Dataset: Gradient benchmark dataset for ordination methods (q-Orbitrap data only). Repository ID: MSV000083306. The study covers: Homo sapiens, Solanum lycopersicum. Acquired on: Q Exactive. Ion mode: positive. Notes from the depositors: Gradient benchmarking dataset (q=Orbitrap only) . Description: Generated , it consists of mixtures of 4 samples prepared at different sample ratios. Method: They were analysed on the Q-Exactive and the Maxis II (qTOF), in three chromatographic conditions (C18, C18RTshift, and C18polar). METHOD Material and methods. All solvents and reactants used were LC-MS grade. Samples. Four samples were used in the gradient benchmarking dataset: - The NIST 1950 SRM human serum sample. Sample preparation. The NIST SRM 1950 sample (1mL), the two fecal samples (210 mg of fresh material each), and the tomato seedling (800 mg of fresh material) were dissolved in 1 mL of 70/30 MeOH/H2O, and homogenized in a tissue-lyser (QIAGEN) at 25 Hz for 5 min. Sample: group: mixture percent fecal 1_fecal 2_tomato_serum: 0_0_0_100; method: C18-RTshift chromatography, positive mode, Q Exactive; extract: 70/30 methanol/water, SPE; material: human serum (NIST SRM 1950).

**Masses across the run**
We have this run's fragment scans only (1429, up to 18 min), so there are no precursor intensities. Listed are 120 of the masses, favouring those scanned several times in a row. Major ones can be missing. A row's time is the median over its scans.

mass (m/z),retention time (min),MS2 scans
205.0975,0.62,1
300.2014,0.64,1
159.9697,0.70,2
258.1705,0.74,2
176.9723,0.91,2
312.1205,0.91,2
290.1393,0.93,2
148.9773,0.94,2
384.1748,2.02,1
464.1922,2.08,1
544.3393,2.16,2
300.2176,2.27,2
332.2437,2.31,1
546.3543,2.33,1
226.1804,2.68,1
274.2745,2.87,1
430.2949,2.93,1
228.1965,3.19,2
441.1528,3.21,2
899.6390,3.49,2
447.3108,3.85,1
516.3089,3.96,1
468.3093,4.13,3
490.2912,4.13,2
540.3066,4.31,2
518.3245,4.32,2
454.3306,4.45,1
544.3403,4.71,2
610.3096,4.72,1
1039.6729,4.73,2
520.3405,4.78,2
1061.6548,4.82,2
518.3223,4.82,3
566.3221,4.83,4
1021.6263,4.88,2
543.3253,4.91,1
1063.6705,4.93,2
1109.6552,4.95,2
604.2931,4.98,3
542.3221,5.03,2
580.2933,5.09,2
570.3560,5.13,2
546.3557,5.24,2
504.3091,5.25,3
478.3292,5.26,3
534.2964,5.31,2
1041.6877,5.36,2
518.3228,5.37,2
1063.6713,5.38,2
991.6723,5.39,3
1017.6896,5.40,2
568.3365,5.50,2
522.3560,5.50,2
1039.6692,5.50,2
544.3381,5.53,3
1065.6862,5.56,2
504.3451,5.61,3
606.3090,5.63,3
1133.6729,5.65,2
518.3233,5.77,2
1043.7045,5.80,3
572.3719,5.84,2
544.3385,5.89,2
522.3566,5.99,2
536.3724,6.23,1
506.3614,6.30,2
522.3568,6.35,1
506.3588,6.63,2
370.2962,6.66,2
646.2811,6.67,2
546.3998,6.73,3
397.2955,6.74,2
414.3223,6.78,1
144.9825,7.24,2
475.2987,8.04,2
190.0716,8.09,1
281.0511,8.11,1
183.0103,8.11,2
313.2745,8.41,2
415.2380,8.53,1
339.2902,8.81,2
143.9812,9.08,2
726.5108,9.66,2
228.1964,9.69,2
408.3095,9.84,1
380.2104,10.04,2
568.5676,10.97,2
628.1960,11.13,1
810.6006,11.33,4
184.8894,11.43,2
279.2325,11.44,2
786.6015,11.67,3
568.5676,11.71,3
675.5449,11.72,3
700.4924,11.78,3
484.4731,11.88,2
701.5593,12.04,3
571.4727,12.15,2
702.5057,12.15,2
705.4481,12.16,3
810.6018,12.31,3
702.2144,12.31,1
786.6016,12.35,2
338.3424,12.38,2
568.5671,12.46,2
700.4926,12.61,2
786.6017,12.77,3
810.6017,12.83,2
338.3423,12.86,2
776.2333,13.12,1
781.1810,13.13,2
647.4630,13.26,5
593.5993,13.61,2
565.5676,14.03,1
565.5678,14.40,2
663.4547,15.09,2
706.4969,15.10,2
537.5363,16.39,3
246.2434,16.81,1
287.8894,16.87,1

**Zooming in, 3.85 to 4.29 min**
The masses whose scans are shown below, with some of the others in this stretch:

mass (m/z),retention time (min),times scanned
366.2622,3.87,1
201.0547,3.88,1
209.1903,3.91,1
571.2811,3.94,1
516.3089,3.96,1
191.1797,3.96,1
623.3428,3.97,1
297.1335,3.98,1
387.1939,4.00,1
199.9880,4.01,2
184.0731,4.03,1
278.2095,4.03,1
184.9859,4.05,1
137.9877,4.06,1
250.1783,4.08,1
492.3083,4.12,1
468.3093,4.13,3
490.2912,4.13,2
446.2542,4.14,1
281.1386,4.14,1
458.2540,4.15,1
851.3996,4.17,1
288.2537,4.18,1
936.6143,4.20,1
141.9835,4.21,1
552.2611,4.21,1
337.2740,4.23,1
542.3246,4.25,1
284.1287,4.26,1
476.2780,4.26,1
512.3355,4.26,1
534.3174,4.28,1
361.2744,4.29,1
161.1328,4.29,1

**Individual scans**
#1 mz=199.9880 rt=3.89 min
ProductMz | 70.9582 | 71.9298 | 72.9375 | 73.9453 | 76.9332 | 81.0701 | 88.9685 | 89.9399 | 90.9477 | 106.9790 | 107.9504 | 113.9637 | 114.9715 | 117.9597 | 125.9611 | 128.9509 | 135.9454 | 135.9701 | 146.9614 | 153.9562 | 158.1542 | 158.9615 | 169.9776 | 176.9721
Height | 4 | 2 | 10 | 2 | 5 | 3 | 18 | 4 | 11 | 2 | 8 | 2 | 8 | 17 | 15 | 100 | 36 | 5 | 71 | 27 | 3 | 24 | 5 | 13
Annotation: Reads as inorganic or metal-containing ion.

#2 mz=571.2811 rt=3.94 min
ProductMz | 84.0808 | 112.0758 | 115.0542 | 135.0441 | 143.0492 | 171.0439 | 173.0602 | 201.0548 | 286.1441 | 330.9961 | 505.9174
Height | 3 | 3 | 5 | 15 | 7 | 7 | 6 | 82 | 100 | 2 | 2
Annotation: Ion formula C34H39N2O6+; adduct and structure open.
Peak formulas, by exact mass: 115.0542 C9H7+; 135.0441 C8H7O2+; 143.0492 C10H7O+; 171.0439 C11H7O2+; 173.0602 C11H9O2+; 201.0548 C12H9O3+; 286.1441 C17H20NO3+

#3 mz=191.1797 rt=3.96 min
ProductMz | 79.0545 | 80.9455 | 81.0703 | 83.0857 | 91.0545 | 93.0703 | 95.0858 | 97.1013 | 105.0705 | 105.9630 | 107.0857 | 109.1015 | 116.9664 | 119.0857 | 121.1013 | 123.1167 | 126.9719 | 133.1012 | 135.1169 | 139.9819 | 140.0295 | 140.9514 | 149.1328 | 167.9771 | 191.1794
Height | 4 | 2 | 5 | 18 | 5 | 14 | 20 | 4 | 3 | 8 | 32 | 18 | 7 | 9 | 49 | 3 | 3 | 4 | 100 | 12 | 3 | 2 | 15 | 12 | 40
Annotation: Ion formula C14H23+; adduct and structure open.
Peak formulas, by exact mass: 79.0545 C6H7+; 81.0703 C6H9+; 83.0857 C6H11+; 91.0545 C7H7+; 93.0703 C7H9+ (C7H14 lost); 95.0858 C7H11+ (C7H12 lost); 107.0857 C8H11+ (C6H12 lost); 109.1015 C8H13+ (C6H10 lost); 119.0857 C9H11+ (C5H12 lost); 121.1013 C9H13+ (C5H10 lost); 133.1012 C10H13+ (C4H10 lost); 135.1169 C10H15+ (C4H8 lost); 149.1328 C11H17+ (C3H6 lost); 191.1794 C14H23+ (precursor)

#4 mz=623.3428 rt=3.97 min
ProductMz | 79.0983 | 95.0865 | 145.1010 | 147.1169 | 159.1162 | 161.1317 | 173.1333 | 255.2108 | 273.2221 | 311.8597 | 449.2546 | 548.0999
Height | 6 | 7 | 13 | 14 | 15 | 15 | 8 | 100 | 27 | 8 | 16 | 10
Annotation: Ion C33H51O11+, likely [M+H]+ of C33H50O11; structure open.
Peak formulas, by exact mass: 95.0865 C7H11+; 145.1010 C11H13+; 147.1169 C11H15+; 159.1162 C12H15+; 173.1333 C13H17+; 255.2108 C19H27+; 273.2221 C19H29O+; 449.2546 C25H37O7+

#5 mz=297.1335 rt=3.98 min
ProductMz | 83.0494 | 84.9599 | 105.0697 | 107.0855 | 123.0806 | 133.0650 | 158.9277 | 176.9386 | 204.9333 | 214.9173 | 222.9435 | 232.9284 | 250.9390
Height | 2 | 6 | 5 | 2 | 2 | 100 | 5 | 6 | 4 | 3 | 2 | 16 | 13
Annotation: Ion C15H21O6+, likely [M+H]+ of C15H20O6; structure open.
Peak formulas, by exact mass: 105.0697 C8H9+; 133.0650 C9H9O+

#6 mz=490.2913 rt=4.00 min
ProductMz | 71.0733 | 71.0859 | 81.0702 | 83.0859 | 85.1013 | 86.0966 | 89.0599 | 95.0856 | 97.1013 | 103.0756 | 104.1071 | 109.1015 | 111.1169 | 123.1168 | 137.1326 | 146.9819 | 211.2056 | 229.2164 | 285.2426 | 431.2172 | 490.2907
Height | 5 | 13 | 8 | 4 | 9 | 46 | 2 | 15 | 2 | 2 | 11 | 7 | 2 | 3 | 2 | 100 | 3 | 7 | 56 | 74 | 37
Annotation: [M+Na]+ of LPC 14:0, C22H46NO7P.
Peak formulas, by exact mass: 71.0859 C5H11+; 81.0702 C6H9+; 85.1013 C6H13+; 86.0966 C5H12N+; 95.0856 C7H11+; 104.1071 C5H14NO+; 109.1015 C8H13+; 146.9819 C2H5NaO4P+; 229.2164 C14H29O2+; 285.2426 C17H33O3+; 431.2172 C19H37NaO7P+ (C3H9N lost); 490.2907 C22H46NNaO7P+ (precursor)

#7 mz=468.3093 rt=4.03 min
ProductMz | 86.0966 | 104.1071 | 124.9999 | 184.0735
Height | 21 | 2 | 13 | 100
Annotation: Elutes with scan 6, and together they fit one molecule, C22H46NO7P, as [M+Na]+ there and [M+H]+ here. LPC 14:0, C22H46NO7P, [M+H]+; lysophosphatidylcholine by its class-specific fragments.
Peak formulas, by exact mass: 86.0966 C5H12N+; 124.9999 C2H6O4P+; 184.0735 C5H15NO4P+

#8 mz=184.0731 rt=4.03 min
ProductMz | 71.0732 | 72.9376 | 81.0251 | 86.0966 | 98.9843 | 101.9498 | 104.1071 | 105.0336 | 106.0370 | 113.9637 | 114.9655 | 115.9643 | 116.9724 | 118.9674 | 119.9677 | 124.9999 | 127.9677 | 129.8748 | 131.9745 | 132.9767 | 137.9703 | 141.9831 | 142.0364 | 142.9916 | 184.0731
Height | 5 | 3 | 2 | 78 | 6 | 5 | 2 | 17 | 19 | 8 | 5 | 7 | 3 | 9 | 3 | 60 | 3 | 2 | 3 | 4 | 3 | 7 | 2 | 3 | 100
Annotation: Likely Phosphocholine, C[N+](C)(C)CCOP(=O)([O-])O or a close isomer (C5H15NO4P, [M]+).
Peak formulas, by exact mass: 86.0966 C5H12N+ (H3PO4 lost); 98.9843 H4O4P+ (C5H11N lost); 124.9999 C2H6O4P+ (C3H9N lost); 184.0731 C5H15NO4P+ (precursor)
Possible structures for C5H14NO4P [M]+ (probability): Phosphocholine, C[N+](C)(C)CCOP(=O)([O-])O 44%; none of these 56%

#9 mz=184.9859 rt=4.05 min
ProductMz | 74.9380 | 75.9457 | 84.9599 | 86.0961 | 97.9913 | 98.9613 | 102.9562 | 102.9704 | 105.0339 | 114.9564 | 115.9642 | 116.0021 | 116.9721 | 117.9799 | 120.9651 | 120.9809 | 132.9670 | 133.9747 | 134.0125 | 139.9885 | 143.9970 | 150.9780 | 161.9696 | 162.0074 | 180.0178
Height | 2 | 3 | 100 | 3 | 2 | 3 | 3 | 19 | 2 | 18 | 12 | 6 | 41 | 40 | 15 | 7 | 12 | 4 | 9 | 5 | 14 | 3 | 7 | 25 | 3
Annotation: Reads as inorganic or metal-containing ion.

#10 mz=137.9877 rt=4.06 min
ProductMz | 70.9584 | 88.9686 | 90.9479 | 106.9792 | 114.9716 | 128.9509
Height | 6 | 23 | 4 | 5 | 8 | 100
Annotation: Reads as inorganic or metal-containing ion.

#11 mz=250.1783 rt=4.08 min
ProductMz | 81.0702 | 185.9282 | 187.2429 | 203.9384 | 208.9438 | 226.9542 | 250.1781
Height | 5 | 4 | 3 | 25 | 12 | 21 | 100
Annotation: Reads as inorganic or metal-containing ion.

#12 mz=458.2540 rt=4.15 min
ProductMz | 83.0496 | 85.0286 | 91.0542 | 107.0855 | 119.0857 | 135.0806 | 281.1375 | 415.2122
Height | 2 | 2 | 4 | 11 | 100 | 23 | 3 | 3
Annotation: Tentative formulas, best first: C26H36NO6+, score 0.78. Under C26H36NO6+: assigned ions: 135.0806 C9H11O+, 119.0857 C9H11+, 107.0855 C8H11+. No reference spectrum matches.

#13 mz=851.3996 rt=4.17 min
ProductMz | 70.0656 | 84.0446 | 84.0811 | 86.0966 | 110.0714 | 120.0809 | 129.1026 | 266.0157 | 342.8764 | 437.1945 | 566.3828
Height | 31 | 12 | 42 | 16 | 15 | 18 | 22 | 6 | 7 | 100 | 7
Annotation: Fragments with one fitting formula: 129.1026 C6H13N2O+, 120.0809 C8H10N+, 110.0714 C5H8N3+, 86.0966 C5H12N+, 84.0811 C5H10N+, 84.0446 C4H6NO+, 70.0656 C4H8N+. Formula: undetermined. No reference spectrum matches.

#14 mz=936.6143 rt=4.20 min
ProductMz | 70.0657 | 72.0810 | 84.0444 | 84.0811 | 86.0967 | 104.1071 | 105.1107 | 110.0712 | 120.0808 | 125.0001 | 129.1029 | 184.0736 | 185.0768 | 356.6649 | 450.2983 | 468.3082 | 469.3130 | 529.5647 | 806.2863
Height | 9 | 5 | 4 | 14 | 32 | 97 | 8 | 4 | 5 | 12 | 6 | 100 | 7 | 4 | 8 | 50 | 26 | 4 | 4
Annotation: Fragments with one fitting formula: 129.1029 C6H13N2O+, 120.0808 C8H10N+, 104.1071 C5H14NO+, 86.0967 C5H12N+, 84.0811 C5H10N+, 70.0657 C4H8N+. Formula: undetermined. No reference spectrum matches.

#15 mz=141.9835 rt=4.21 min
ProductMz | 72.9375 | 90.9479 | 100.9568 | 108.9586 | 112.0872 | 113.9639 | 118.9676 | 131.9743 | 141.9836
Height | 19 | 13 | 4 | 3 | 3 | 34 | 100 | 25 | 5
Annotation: Reads as inorganic or metal-containing ion.

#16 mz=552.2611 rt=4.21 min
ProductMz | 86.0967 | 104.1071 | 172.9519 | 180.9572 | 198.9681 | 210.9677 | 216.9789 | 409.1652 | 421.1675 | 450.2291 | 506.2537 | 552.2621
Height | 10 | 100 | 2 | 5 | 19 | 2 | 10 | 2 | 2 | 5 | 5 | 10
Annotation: Fragments with one fitting formula: 104.1071 C5H14NO+, 86.0967 C5H12N+. Tentative formulas, best first: C26H43NNaO8S+, score 0.32. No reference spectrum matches.

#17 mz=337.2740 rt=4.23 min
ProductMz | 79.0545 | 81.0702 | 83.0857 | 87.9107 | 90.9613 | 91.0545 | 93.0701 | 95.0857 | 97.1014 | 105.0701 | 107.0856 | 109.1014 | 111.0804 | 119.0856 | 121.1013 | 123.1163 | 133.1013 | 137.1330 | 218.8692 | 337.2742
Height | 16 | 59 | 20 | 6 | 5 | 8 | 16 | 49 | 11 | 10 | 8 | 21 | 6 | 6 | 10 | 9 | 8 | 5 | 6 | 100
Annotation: Ion formula C21H37O3+; adduct and structure open.
Peak formulas, by exact mass: 79.0545 C6H7+; 81.0702 C6H9+; 83.0857 C6H11+; 91.0545 C7H7+; 93.0701 C7H9+; 95.0857 C7H11+; 97.1014 C7H13+; 105.0701 C8H9+; 107.0856 C8H11+; 109.1014 C8H13+; 111.0804 C7H11O+; 119.0856 C9H11+; 121.1013 C9H13+; 123.1163 C9H15+; 133.1013 C10H13+; 137.1330 C10H17+; 337.2742 C21H37O3+ (precursor)

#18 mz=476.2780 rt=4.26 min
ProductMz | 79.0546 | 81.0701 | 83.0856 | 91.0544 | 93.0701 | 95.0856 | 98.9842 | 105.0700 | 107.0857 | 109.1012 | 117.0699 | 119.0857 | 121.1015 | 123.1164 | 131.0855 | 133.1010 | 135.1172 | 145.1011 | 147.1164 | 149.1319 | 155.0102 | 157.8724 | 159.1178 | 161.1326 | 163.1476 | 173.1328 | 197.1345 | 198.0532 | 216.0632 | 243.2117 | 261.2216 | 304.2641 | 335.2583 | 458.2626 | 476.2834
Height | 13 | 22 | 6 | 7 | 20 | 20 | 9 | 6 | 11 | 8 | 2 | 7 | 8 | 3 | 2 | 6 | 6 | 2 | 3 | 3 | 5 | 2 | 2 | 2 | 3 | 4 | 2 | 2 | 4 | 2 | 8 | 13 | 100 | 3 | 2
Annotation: Level 3: LPE 18:3 | C23H42NO7P | [M+H]+.
Peak formulas, by exact mass: 79.0546 C6H7+; 81.0701 C6H9+; 83.0856 C6H11+; 91.0544 C7H7+; 93.0701 C7H9+; 95.0856 C7H11+; 98.9842 H4O4P+; 105.0700 C8H9+; 107.0857 C8H11+; 109.1012 C8H13+; 119.0857 C9H11+; 121.1015 C9H13+; 133.1010 C10H13+; 135.1172 C10H15+; 155.0102 C3H8O5P+; 261.2216 C18H29O+; 304.2641 C20H34NO+; 335.2583 C21H35O3+; 476.2834 C23H43NO7P+ (precursor)

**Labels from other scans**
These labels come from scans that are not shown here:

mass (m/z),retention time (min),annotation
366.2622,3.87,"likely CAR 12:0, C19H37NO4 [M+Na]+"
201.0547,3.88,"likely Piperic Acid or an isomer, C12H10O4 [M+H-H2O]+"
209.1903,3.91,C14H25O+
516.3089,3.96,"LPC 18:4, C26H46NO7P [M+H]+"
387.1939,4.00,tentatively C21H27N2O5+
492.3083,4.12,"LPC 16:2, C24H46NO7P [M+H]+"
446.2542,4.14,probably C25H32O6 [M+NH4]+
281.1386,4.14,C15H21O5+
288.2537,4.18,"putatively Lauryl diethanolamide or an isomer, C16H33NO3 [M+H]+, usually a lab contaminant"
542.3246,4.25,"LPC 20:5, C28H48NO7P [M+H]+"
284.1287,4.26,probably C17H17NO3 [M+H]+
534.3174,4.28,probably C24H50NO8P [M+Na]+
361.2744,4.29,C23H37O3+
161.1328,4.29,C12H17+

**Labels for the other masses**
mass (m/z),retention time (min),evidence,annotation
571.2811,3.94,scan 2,C34H39N2O6+
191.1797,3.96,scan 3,C14H23+
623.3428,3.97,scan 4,probably C33H50O11 [M+H]+
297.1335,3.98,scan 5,probably C15H20O6 [M+H]+
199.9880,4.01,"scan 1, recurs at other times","probably an inorganic or metal-containing ion (perhaps background, or a peak's tail)"
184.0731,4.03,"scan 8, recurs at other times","likely Phosphocholine or an isomer, C5H15NO4P [M]+ (perhaps background, or a peak's tail)"
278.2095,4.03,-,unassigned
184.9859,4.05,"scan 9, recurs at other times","probably an inorganic or metal-containing ion (perhaps background, or a peak's tail)"
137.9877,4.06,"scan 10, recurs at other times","probably an inorganic or metal-containing ion (perhaps background, or a peak's tail)"
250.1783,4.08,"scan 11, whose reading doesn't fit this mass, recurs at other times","unassigned (perhaps background, or a peak's tail)"
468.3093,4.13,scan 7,"LPC 14:0, C22H46NO7P [M+H]+"
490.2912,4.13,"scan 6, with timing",probably [M+Na]+ of the molecule that gives 468.3093 (LPC 14:0)
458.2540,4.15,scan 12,unassigned
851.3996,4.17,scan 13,unassigned
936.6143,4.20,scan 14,unassigned
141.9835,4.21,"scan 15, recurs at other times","probably an inorganic or metal-containing ion (perhaps background, or a peak's tail)"
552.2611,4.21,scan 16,unassigned
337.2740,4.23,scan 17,C21H37O3+
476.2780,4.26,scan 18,"LPE 18:3, C23H42NO7P [M+H]+"
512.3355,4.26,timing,probably [M+H]+ of the molecule that gives 534.3174 (C24H50NO8P)

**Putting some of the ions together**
- At 4.13 min, 2 masses probably come from one molecule, LPC 14:0 (C22H46NO7P): 468.3093 [M+H]+ and 490.2912 [M+Na]+.
- At 4.28 min, 2 masses probably come from one molecule, C24H50NO8P: 534.3174 [M+Na]+ and 512.3355 [M+H]+.